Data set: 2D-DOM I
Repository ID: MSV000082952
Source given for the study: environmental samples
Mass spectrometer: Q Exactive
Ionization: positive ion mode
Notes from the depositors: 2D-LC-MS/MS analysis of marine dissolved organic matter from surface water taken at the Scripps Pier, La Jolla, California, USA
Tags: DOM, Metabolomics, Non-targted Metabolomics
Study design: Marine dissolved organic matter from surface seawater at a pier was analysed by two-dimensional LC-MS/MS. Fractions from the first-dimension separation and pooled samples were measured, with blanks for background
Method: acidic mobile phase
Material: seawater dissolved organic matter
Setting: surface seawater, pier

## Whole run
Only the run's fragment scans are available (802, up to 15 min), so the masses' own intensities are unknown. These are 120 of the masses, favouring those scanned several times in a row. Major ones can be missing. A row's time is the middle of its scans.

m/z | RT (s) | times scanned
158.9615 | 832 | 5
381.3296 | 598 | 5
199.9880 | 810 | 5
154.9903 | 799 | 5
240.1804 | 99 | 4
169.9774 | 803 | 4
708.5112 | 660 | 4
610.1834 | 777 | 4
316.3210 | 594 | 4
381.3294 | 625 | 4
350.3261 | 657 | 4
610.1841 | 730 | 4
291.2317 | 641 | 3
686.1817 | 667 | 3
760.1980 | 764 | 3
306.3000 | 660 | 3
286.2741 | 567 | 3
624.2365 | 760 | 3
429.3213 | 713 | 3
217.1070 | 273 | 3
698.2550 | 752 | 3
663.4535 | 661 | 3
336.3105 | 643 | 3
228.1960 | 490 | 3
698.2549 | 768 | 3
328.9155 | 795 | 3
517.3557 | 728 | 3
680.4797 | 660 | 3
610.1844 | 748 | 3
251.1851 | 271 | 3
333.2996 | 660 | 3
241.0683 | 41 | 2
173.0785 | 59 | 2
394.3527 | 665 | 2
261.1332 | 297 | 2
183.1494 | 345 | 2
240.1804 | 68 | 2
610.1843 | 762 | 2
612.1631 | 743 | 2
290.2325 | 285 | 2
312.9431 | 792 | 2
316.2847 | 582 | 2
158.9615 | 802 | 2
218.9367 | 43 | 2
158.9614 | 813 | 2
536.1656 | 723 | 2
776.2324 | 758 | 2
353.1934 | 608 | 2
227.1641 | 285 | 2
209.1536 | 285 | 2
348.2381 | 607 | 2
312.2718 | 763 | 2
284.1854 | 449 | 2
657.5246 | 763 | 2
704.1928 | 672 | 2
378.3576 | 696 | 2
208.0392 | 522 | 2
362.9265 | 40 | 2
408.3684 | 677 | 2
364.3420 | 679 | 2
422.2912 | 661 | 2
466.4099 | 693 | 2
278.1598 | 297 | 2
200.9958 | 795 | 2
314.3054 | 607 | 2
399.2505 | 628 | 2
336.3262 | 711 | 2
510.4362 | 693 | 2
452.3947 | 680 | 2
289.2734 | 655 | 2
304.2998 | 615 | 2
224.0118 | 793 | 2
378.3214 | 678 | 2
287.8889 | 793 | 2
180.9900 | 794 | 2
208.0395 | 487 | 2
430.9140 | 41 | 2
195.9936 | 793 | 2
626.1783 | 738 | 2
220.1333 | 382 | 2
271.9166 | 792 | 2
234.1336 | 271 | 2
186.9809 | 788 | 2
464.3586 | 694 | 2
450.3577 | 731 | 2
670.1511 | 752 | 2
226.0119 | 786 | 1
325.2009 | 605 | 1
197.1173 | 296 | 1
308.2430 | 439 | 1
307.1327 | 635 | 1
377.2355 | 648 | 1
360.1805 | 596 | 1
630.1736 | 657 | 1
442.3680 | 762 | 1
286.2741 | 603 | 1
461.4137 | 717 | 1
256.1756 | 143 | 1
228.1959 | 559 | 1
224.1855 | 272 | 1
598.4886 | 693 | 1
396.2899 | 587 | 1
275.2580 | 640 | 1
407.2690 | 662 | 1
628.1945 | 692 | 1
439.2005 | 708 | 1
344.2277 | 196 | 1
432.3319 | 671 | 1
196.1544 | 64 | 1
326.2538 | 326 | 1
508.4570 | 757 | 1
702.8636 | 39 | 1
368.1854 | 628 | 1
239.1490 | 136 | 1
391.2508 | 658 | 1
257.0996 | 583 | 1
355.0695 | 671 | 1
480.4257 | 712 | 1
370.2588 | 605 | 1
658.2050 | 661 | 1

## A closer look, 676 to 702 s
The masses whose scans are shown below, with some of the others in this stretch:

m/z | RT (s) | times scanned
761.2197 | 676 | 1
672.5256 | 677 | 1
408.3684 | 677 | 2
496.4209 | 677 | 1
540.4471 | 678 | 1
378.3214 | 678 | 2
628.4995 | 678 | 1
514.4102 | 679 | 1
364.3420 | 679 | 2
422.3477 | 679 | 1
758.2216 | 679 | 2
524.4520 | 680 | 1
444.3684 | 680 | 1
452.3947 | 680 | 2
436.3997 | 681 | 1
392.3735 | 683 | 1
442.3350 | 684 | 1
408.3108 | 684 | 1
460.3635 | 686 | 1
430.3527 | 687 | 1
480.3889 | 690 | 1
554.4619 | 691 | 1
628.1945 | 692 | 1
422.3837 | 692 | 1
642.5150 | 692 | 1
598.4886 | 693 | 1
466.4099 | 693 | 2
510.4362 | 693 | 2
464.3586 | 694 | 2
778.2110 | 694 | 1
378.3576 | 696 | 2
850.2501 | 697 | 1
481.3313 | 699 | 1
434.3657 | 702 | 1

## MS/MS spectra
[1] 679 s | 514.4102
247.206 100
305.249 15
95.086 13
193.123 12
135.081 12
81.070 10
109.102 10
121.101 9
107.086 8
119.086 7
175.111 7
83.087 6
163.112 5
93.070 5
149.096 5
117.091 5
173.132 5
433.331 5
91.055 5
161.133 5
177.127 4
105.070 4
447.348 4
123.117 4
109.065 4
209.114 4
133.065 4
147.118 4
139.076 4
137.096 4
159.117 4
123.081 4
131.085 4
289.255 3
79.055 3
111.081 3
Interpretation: Ion C29H56NO6+, likely [M+NH4]+ of C29H52O6; structure open.
Fragment ions: 447.348 C28H47O4+ | 433.331 C27H45O4+ | 247.206 C17H27O+ | 193.123 C12H17O2+ | 177.127 C12H17O+ | 175.111 C12H15O+ | 173.132 C13H17+ | 163.112 C11H15O+ | 161.133 C12H17+ | 149.096 C10H13O+ | 135.081 C9H11O+ | 133.065 C9H9O+ | 123.117 C9H15+ | 121.101 C9H13+ | 119.086 C9H11+ | 117.091 C6H13O2+ | 109.102 C8H13+ | 109.065 C7H9O+ | 107.086 C8H11+ | 105.070 C8H9+ | 95.086 C7H11+ | 93.070 C7H9+ | 91.055 C7H7+ | 83.087 C6H11+ | 81.070 C6H9+

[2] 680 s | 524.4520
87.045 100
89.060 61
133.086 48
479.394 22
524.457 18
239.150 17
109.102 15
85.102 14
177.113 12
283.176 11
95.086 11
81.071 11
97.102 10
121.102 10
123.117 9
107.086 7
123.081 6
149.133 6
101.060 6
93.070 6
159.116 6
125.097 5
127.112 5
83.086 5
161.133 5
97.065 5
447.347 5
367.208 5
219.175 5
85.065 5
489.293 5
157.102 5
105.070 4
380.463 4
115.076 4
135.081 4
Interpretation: Precursor loses C2H7N to 479.394. Fragments with one fitting formula: 161.133 C12H17+, 149.133 C11H17+, 133.086 C6H13O3+, 125.097 C8H13O+, 123.117 C9H15+, 123.081 C8H11O+, 121.102 C9H13+, 109.102 C8H13+, 107.086 C8H11+, 101.060 C5H9O2+, 97.102 C7H13+, 97.065 C6H9O+, 95.086 C7H11+, 93.070 C7H9+, 89.060 C4H9O2+, 87.045 C4H7O2+, 85.102 C6H13+, 83.086 C6H11+, 81.071 C6H9+. Commonly read as 133.086 (polyethylene glycol unit), 89.060 (polyethylene glycol unit), though other structures fit.

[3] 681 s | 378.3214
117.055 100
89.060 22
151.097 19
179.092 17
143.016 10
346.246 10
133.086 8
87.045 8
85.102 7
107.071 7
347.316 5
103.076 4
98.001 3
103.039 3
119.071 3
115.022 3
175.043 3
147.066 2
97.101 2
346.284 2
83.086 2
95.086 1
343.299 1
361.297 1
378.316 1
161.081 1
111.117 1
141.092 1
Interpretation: Tentatively methyl 2-[2-(2-tridecoxyethoxy)ethoxy]acetate, CCCCCCCCCCCCCOCCOCCOCC(=O)OC or a related isomer (C20H40O5, [M+NH4]+).
Fragment ions: 179.092 C7H15O5+ (C13H29N lost) | 151.097 C6H15O4+ | 117.055 C5H9O3+ | 107.071 C4H11O3+ | 103.076 C5H11O2+ | 87.045 C4H7O2+ | 85.102 C6H13+

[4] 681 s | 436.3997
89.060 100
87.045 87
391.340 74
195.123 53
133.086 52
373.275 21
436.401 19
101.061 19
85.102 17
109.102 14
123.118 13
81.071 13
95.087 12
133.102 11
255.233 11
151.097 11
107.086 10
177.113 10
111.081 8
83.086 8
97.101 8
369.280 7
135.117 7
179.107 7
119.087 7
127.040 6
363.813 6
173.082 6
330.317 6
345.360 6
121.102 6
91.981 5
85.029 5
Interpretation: Ion C24H54NO5+, likely [M+NH4]+ of C24H50O5; structure open.
Fragment ions: 436.401 C24H54NO5+ (precursor) | 195.123 C8H19O5+ | 151.097 C6H15O4+ | 135.117 C10H15+ | 133.102 C10H13+ | 123.118 C9H15+ | 121.102 C9H13+ | 111.081 C7H11O+ | 109.102 C8H13+ | 107.086 C8H11+ | 101.061 C5H9O2+ | 97.101 C7H13+ | 95.087 C7H11+ | 87.045 C4H7O2+ | 85.102 C6H13+ | 85.029 C4H5O2+ | 83.086 C6H11+ | 81.071 C6H9+
Possible structures for C24H50O5 [M+NH4]+ (probability): 2-[2-[2-(2-hexadecoxyethoxy)ethoxy]ethoxy]ethanol, CCCCCCCCCCCCCCCCOCCOCCOCCOCCO, p=46% | none of these, p=54%

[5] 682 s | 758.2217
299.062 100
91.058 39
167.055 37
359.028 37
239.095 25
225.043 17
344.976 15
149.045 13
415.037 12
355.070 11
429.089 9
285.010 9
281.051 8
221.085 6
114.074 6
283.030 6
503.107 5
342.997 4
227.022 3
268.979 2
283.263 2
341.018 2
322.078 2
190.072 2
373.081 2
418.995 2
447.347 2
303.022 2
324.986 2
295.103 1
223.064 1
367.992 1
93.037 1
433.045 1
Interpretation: Reads as siloxane background ion.

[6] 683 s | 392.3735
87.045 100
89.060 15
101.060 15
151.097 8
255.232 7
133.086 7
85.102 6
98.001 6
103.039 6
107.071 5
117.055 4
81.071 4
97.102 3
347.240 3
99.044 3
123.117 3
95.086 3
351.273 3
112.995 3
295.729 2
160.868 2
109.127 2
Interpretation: Ion C22H50NO4+, likely [M+NH4]+ of C22H46O4; structure open.
Fragment ions: 151.097 C6H15O4+ | 107.071 C4H11O3+ | 103.039 C4H7O3+ | 101.060 C5H9O2+ | 87.045 C4H7O2+ | 85.102 C6H13+
Possible structures for C22H46O4 [M+NH4]+ (probability): 2-[2-(2-hexadecoxyethoxy)ethoxy]ethanol, CCCCCCCCCCCCCCCCOCCOCCOCCO, p=49% | none of these, p=51%

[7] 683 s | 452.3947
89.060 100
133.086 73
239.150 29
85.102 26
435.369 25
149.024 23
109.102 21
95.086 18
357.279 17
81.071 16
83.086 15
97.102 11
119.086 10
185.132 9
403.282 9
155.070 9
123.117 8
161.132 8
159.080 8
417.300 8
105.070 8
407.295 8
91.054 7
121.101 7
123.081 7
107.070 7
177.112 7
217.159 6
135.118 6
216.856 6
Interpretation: Ion formula probably C24H54NO6+.
Fragment ions: 435.369 C24H51O6+ (NH3 lost) | 239.150 C10H23O6+ | 217.159 C15H21O+ | 161.132 C12H17+ | 155.070 C8H11O3+ | 135.118 C10H15+ | 123.117 C9H15+ | 123.081 C8H11O+ | 121.101 C9H13+ | 119.086 C9H11+ | 109.102 C8H13+ | 107.070 C4H11O3+ | 105.070 C8H9+ | 97.102 C7H13+ | 95.086 C7H11+ | 91.054 C7H7+ | 85.102 C6H13+ | 83.086 C6H11+ | 81.071 C6H9+
Possible structures for C24H50O6 [M+NH4]+ (probability): CCCCCCCCCCCCCCOCCOCCOCCOCCOCCO, p=19% | none of these, p=81%

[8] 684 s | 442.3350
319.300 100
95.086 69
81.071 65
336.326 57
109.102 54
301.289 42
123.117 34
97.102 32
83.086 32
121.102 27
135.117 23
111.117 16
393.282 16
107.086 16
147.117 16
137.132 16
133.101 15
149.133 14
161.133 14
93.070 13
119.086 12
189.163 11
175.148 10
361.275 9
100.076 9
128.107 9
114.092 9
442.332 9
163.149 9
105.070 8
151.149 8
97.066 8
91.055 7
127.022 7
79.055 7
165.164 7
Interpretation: Formula candidates: C25H48NO3S+, score 0.76. Top candidate: [M+H]+ of C25H47NO3S. If C25H48NO3S+: assigned ions: 393.282 C24H41O2S+, 336.326 C22H42NO+, 319.300 C22H39O+, 301.289 C22H37+, 175.148 C13H19+, 165.164 C12H21+, 163.149 C12H19+, 161.133 C12H17+, 151.149 C11H19+, 149.133 C11H17+, 147.117 C11H15+, 137.132 C10H17+, 135.117 C10H15+, 133.101 C10H13+, 128.107 C7H14NO+, 127.022 C6H7OS+, 123.117 C9H15+, 121.102 C9H13+, 119.086 C9H11+, 114.092 C6H12NO+, 111.117 C8H15+, 109.102 C8H13+, 107.086 C8H11+, 105.070 C8H9+, 100.076 C5H10NO+, 97.102 C7H13+, 97.066 C6H9O+, 95.086 C7H11+, 93.070 C7H9+, 91.055 C7H7+, 83.086 C6H11+, 81.071 C6H9+, 79.055 C6H7+.

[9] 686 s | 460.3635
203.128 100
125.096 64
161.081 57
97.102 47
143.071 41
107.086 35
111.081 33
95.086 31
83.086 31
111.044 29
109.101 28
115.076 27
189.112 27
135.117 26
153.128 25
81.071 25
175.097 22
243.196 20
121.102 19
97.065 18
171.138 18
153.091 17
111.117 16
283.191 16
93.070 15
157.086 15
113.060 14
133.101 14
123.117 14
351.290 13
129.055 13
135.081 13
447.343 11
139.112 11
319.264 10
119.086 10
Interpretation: Ion C25H50NO6+, likely [M+NH4]+ of C25H46O6; structure open.
Fragment ions: 351.290 C22H39O3+ | 243.196 C14H27O3+ | 203.128 C10H19O4+ | 189.112 C9H17O4+ | 175.097 C8H15O4+ | 171.138 C10H19O2+ | 161.081 C7H13O4+ | 157.086 C8H13O3+ | 153.128 C10H17O+ | 153.091 C9H13O2+ | 143.071 C7H11O3+ | 139.112 C9H15O+ | 135.117 C10H15+ | 135.081 C9H11O+ | 133.101 C10H13+ | 129.055 C6H9O3+ | 125.096 C8H13O+ | 123.117 C9H15+ | 121.102 C9H13+ | 119.086 C9H11+ | 115.076 C6H11O2+ | 113.060 C6H9O2+ | 111.117 C8H15+ | 111.081 C7H11O+ | 111.044 C6H7O2+ | 109.101 C8H13+ | 107.086 C8H11+ | 97.102 C7H13+ | 97.065 C6H9O+ | 95.086 C7H11+ | 93.070 C7H9+ | 83.086 C6H11+ | 81.071 C6H9+

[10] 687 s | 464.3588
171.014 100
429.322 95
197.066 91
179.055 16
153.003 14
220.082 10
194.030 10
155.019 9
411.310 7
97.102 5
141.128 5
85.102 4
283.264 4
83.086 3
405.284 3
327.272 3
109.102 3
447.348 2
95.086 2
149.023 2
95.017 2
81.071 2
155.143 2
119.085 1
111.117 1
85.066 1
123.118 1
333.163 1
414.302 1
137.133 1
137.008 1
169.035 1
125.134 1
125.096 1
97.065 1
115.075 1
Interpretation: Precursor loses H2O + NH3 to 429.322. Fragments with one fitting formula: 97.102 C7H13+.

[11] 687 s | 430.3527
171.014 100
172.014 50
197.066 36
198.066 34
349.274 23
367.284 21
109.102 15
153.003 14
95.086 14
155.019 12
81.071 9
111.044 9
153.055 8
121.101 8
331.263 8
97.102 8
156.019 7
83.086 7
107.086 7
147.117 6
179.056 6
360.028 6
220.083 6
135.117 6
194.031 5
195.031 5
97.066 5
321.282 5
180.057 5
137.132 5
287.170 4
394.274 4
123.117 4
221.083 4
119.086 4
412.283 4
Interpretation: Fragments with one fitting formula: 153.055 C8H9O3+, 147.117 C11H15+, 135.117 C10H15+, 121.101 C9H13+, 111.044 C6H7O2+, 109.102 C8H13+, 107.086 C8H11+, 97.102 C7H13+, 95.086 C7H11+, 83.086 C6H11+, 81.071 C6H9+.

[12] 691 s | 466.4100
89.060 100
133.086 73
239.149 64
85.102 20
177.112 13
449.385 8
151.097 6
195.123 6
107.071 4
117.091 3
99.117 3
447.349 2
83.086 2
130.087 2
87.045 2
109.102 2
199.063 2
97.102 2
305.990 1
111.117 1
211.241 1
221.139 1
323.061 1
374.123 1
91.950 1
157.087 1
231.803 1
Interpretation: Tentatively CCCCCCCCCCCCCCCOCCOCCOCCOCCOCCO or a related isomer (C25H52O6, [M+NH4]+). Class: Organooxygen compounds.
Fragment ions: 449.385 C25H53O6+ (NH3 lost) | 239.149 C10H23O6+ | 195.123 C8H19O5+ | 151.097 C6H15O4+ | 85.102 C6H13+

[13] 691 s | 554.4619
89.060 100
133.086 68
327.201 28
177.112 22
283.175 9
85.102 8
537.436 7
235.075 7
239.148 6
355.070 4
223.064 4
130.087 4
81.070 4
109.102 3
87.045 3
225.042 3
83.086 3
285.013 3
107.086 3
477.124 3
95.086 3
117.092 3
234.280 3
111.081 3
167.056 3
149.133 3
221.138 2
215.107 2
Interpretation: Ion C29H64NO8+, likely [M+NH4]+ of C29H60O8; structure open. Class: Organooxygen compounds.
Fragment ions: 537.436 C29H61O8+ (NH3 lost) | 327.201 C14H31O8+ | 283.175 C12H27O7+ | 85.102 C6H13+
Possible structures for C29H60O8 [M+NH4]+ (probability): CCCCCCCCCCCCCCCOCCOCCOCCOCCOCCOCCOCCO, p=48% | none of these, p=52%

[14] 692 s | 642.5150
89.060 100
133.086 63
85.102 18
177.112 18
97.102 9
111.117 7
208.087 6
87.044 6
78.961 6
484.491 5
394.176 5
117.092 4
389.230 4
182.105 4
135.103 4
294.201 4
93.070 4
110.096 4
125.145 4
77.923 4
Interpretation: Ion C33H72NO10+, likely [M+NH4]+ of C33H68O10; structure open. Class: Organooxygen compounds.
Fragment ions: 177.112 C8H17O4+ | 133.086 C6H13O3+ | 117.092 C6H13O2+ | 111.117 C8H15+ | 97.102 C7H13+ | 93.070 C7H9+ | 89.060 C4H9O2+ | 87.044 C4H7O2+ | 85.102 C6H13+
Possible structures for C33H68O10 [M+NH4]+ (probability): CCCCCCCCCCCCCCCOCCOCCOCCOCCOCCOCCOCCOCCOCCO, p=51% | none of these, p=49%

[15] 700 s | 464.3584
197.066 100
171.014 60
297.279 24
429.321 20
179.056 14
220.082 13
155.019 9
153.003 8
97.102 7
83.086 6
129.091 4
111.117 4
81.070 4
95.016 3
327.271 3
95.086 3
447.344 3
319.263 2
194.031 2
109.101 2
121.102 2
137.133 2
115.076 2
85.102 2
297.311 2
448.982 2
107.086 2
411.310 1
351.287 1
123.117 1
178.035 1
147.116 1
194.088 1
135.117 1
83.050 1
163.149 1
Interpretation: Precursor loses H2O + NH3 to 429.321. Fragments with one fitting formula: 97.102 C7H13+, 83.086 C6H11+.

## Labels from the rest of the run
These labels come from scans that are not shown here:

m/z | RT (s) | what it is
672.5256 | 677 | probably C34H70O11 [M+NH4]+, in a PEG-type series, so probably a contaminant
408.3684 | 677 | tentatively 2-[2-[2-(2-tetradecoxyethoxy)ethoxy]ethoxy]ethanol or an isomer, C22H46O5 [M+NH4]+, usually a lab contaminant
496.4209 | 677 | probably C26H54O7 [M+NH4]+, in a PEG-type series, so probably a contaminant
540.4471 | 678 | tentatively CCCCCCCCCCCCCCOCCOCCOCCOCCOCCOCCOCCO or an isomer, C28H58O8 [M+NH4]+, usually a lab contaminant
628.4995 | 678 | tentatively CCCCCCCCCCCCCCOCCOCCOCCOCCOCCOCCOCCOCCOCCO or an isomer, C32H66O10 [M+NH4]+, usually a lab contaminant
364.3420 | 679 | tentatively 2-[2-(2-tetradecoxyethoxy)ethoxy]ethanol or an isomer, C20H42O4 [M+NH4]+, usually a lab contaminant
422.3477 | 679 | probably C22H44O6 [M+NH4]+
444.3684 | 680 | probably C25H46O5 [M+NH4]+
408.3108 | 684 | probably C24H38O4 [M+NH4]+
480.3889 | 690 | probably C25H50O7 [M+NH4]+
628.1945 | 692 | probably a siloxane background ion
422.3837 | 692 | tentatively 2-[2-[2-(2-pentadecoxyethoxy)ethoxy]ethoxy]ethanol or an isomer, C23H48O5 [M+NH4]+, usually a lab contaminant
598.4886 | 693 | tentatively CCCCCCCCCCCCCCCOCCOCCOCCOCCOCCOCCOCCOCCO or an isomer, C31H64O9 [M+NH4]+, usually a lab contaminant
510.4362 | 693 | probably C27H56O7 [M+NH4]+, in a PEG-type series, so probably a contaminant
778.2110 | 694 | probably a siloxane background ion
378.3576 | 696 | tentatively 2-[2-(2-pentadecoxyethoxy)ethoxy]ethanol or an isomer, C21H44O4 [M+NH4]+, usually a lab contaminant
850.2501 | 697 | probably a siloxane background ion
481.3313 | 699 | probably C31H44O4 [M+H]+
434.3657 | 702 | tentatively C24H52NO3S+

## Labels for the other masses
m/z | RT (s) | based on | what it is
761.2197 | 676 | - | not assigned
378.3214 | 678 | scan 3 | tentatively methyl 2-[2-(2-tridecoxyethoxy)ethoxy]acetate or an isomer, C20H40O5 [M+NH4]+, usually a lab contaminant
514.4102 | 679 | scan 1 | probably C29H52O6 [M+NH4]+
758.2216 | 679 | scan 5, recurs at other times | probably a siloxane background ion (perhaps background, or a peak's tail)
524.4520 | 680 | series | probably an ethoxylated polymer, in a series with steps of C2H4O
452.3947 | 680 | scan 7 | tentatively C24H54NO6+, in a PEG-type series, so probably a contaminant
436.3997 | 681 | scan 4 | probably C24H50O5 [M+NH4]+, in a PEG-type series, so probably a contaminant
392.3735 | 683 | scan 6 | probably C22H46O4 [M+NH4]+, in a PEG-type series, so probably a contaminant
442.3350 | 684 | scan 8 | not assigned
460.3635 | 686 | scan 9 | probably C25H46O6 [M+NH4]+
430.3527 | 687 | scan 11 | not assigned
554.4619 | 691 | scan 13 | probably C29H60O8 [M+NH4]+, in a PEG-type series, so probably a contaminant
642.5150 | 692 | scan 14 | probably C33H68O10 [M+NH4]+, in a PEG-type series, so probably a contaminant
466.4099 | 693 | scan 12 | tentatively CCCCCCCCCCCCCCCOCCOCCOCCOCCOCCO or an isomer, C25H52O6 [M+NH4]+, usually a lab contaminant
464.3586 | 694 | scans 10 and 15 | not assigned